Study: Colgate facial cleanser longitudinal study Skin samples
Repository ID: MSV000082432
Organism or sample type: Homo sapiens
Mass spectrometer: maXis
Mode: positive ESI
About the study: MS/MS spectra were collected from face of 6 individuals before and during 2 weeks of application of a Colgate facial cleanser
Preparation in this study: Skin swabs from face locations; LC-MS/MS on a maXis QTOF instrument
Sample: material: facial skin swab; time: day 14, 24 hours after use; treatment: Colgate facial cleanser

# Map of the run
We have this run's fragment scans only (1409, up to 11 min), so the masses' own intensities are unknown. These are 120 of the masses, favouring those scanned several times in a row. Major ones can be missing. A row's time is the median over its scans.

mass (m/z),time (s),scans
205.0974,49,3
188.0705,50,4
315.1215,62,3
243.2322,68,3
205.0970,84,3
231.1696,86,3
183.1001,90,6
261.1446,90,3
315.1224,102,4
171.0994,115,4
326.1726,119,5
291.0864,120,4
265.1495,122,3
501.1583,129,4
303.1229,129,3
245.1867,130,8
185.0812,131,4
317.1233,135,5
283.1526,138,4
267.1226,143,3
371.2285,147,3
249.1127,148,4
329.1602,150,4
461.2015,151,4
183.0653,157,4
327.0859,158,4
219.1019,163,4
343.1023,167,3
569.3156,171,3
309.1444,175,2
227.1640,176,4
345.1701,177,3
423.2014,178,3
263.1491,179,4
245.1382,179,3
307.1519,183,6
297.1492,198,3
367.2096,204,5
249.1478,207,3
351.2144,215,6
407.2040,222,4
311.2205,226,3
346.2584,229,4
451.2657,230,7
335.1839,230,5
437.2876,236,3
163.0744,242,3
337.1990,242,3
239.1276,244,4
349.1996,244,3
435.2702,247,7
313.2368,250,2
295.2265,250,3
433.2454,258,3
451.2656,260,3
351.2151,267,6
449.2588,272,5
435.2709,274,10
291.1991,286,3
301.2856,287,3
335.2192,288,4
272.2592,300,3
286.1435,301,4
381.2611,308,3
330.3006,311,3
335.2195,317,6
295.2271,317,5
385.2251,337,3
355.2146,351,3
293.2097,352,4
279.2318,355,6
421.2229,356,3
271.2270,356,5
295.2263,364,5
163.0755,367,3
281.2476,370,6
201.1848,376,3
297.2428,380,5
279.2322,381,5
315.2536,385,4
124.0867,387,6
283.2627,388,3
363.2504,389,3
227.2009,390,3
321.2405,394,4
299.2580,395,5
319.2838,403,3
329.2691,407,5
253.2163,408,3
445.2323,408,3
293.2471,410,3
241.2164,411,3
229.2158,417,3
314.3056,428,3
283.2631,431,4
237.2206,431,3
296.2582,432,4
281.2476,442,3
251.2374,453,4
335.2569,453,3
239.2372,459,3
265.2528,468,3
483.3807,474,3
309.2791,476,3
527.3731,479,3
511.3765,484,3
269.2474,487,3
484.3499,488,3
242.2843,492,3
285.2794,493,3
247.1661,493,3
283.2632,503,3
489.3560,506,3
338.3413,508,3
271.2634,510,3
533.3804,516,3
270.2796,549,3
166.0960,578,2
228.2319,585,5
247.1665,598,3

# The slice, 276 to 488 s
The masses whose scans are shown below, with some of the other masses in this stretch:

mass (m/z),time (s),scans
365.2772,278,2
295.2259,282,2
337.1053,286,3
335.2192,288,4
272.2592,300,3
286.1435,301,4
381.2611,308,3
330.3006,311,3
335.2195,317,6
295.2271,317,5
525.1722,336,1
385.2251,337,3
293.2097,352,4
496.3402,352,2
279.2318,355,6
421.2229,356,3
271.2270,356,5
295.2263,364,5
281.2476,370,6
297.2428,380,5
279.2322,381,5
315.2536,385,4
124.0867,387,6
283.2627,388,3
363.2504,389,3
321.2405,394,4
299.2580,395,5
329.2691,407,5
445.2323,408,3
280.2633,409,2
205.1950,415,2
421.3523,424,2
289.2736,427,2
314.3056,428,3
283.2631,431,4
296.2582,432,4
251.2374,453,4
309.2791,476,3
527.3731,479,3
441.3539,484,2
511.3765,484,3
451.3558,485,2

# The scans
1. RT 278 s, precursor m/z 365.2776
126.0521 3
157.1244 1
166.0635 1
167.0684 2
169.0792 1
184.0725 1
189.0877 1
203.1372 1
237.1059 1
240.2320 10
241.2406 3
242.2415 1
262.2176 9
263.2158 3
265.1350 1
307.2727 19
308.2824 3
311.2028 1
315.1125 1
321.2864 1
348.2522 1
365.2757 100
[M+Na]+ of C19H38N2O3; probably Lauramidopropyl betaine, CCCCCCCCCCCC(=O)NCCC[N+](C)(C)CC(=O)[O-] or a near isomer.
Peak assignments:
  365.2757: precursor
  321.2864: C18H38N2NaO+
  262.2176: C17H28NO+
  240.2320: C15H30NO+
  167.0684: C7H12NaO3+
  126.0521: C4H9NNaO2+

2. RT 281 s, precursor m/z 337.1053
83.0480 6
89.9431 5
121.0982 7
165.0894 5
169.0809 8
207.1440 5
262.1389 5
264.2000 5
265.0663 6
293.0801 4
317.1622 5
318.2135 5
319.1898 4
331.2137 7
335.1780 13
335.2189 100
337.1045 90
Tentative composition C18H18NaO5+. Another ion of the same compound would help confirm this.

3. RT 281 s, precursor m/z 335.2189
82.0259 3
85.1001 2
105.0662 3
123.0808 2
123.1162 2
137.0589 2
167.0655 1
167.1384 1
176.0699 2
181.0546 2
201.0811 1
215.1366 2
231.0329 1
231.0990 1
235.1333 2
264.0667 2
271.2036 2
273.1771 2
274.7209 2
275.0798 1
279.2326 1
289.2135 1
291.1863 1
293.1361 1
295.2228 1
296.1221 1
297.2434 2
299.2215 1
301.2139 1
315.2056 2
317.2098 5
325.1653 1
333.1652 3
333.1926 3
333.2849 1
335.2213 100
Tentative composition C20H31O4+. A better scan would help confirm this.

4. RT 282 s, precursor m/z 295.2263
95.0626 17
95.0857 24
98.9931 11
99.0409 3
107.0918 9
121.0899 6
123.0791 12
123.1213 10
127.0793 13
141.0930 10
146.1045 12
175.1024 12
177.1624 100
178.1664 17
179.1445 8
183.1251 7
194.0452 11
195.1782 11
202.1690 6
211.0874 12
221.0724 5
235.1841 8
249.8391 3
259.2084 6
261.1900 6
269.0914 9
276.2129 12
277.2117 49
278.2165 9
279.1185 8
Ion formula C18H31O3+; adduct and structure open.

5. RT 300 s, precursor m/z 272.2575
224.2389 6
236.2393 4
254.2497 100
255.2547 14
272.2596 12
Ion C16H34NO2+, likely [M+H]+ of C16H33NO2; structure open.
Peak assignments:
  272.2596: precursor
  254.2497: C16H32NO+
  224.2389: C15H30N+

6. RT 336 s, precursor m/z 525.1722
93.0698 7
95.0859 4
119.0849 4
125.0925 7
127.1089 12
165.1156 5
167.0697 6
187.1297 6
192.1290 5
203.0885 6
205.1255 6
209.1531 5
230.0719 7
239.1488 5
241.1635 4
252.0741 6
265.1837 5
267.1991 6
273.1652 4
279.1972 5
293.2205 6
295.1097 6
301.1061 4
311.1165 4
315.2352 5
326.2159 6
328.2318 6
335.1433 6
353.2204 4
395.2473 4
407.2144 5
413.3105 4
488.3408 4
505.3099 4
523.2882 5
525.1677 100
By mass alone: 95.0859 C7H11+, 93.0698 C7H9+. No formula scored well. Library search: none.

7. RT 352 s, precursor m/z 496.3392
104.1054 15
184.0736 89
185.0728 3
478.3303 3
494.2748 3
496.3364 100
Ion formula C24H51NO7P+; adduct and structure open.
Peak assignments:
  496.3364: precursor
  184.0736: C5H15NO4P+

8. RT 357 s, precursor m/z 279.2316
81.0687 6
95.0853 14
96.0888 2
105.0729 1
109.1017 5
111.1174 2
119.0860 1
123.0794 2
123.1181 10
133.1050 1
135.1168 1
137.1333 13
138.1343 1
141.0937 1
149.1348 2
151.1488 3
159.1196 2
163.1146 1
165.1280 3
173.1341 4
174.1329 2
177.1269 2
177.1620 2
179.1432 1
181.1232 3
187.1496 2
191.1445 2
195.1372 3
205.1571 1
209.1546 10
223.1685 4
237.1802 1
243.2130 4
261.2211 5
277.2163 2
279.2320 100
Level 3: C18H30O2 | [M+H]+ | FA 18:3 or isomer.
Peak assignments:
  279.2320: precursor
  261.2211: C18H29O+
  223.1685: C14H23O2+
  209.1546: C13H21O2+
  205.1571: C14H21O+
  195.1372: C12H19O2+
  191.1445: C13H19O+
  181.1232: C11H17O2+
  179.1432: C12H19O+
  177.1269: C12H17O+
  165.1280: C11H17O+
  151.1488: C11H19+
  137.1333: C10H17+
  135.1168: C10H15+
  123.1181: C9H15+
  119.0860: C9H11+
  109.1017: C8H13+
  95.0853: C7H11+
  81.0687: C6H9+

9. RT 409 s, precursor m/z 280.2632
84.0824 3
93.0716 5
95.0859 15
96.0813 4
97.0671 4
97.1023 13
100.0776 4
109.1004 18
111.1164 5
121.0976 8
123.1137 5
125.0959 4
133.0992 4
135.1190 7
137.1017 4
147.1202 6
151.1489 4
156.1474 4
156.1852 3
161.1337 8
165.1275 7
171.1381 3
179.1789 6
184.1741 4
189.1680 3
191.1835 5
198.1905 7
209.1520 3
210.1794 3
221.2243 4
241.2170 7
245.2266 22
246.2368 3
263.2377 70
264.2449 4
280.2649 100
Ion formula C18H34NO+; adduct and structure open.
Peak assignments:
  280.2649: precursor
  263.2377: C18H31O+
  245.2266: C18H29+
  179.1789: C13H23+
  165.1275: C11H17O+
  151.1489: C11H19+
  125.0959: C8H13O+
  111.1164: C8H15+
  109.1004: C8H13+
  97.1023: C7H13+
  96.0813: C6H10N+
  95.0859: C7H11+

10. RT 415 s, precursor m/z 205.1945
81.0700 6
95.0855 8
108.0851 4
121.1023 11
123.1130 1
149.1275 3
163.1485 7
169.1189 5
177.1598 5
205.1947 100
Ion formula C15H25+; adduct and structure open.
Peak assignments:
  205.1947: precursor
  163.1485: C12H19+
  121.1023: C9H13+
  95.0855: C7H11+
  81.0700: C6H9+

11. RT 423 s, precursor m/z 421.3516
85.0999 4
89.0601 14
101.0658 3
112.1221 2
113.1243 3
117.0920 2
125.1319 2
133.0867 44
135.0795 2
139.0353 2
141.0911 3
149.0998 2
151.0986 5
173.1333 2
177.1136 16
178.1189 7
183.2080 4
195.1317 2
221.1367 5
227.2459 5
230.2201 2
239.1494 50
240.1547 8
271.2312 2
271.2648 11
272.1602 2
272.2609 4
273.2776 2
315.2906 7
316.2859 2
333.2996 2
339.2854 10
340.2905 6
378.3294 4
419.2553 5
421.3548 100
Ion C23H49O6+, likely [M+H]+ of C23H48O6; structure open.
Peak assignments:
  421.3548: precursor
  333.2996: C19H41O4+
  315.2906: C19H39O3+
  271.2648: C17H35O2+
  239.1494: C10H23O6+
  141.0911: C8H13O2+
  135.0795: C9H11O+
  125.1319: C9H17+
  85.0999: C6H13+
Ranked candidates for C23H48O6 [M+H]+:
  2-[2-[2-[2-(2-tridecoxyethoxy)ethoxy]ethoxy]ethoxy]ethanol, CCCCCCCCCCCCCOCCOCCOCCOCCOCCO 0.46
  CC(C)CC(C)CC(C)CC(C)COCCOCCOCCOCCOCCO 0.04
  CC(C)CC(C)CCCC(C)CCOCCOCCOCCOCCOCCO 0.03
  none of these 0.47

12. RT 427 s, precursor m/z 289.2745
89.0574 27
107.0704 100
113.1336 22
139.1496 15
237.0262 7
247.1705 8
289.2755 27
Ion C17H37O3+, likely [M+H]+ of C17H36O3; structure open.
Peak assignments:
  289.2755: precursor
  113.1336: C8H17+
  107.0704: C4H11O3+
Ranked candidates for C17H36O3 [M+H]+:
  2-(2-tridecoxyethoxy)ethanol, CCCCCCCCCCCCCOCCOCCO 0.39
  2-[2-(11-methyldodecoxy)ethoxy]ethanol, CC(C)CCCCCCCCCCOCCOCCO 0.04
  none of these 0.57

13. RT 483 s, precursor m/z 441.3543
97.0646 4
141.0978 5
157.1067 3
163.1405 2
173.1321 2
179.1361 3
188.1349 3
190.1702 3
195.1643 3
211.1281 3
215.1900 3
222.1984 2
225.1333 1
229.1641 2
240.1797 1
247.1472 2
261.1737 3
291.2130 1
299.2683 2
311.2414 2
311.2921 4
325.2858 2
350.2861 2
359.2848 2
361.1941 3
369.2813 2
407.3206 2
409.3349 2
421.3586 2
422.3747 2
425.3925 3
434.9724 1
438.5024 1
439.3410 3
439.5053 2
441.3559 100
Tentative composition C24H50NaO5+. Another ion of the same compound would help confirm this.

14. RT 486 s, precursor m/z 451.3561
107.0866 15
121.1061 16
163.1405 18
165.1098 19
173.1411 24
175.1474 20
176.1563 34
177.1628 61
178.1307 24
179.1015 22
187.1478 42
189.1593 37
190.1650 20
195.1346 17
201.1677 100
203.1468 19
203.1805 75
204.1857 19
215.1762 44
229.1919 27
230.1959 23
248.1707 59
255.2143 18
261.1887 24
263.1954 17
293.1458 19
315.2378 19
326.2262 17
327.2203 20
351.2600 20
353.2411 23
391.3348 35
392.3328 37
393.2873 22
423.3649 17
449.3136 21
Precursor loses C2H4O2 to 391.3348. By mass alone: 107.0866 C8H11+. No formula scored well. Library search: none.

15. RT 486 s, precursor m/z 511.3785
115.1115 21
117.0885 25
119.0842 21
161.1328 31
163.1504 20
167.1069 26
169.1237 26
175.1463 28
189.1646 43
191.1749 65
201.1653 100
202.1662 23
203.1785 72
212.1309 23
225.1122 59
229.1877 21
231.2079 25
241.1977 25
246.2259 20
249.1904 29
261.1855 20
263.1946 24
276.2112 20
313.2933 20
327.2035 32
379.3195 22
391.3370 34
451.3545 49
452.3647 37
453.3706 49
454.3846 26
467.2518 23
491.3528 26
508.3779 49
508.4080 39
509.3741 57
Tentative composition C33H51O4+.

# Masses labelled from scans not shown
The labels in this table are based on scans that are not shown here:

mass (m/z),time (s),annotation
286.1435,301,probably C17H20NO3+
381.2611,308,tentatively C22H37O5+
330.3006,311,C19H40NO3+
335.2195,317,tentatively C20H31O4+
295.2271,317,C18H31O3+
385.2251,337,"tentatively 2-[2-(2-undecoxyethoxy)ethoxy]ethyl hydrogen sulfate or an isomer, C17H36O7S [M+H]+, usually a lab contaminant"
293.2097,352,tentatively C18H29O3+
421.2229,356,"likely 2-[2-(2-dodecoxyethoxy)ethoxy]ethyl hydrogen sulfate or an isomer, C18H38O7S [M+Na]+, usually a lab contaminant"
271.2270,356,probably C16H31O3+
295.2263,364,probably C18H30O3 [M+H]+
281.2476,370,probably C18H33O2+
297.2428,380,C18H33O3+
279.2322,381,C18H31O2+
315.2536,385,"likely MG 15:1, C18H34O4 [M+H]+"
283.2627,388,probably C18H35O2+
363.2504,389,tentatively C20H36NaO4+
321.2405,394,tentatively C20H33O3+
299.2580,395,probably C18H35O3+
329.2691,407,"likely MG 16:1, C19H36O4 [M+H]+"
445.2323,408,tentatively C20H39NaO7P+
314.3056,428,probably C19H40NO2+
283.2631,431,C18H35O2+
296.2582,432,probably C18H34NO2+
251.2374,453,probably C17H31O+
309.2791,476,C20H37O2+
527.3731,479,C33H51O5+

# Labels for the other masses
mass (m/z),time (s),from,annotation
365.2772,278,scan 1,"likely Lauramidopropyl betaine or an isomer, C19H38N2O3 [M+Na]+, usually a lab contaminant"
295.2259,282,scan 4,probably C18H31O3+
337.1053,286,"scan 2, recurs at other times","tentatively C18H18NaO5+ (perhaps background, or a peak's tail)"
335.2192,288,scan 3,tentatively C20H31O4+
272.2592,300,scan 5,probably C16H33NO2 [M+H]+
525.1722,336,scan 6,unlabelled
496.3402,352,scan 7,C24H51NO7P+
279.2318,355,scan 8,"tentatively FA 18:3 or an isomer, C18H30O2 [M+H]+"
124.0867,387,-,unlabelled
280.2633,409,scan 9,C18H34NO+
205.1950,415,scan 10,C15H25+
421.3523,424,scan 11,"probably C23H48O6 [M+H]+, in a PEG-type series, so probably a contaminant"
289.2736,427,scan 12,"probably C17H36O3 [M+H]+, in a PEG-type series, so probably a contaminant"
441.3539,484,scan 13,tentatively C24H50NaO5+
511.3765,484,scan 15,tentatively C33H51O4+
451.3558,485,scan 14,unlabelled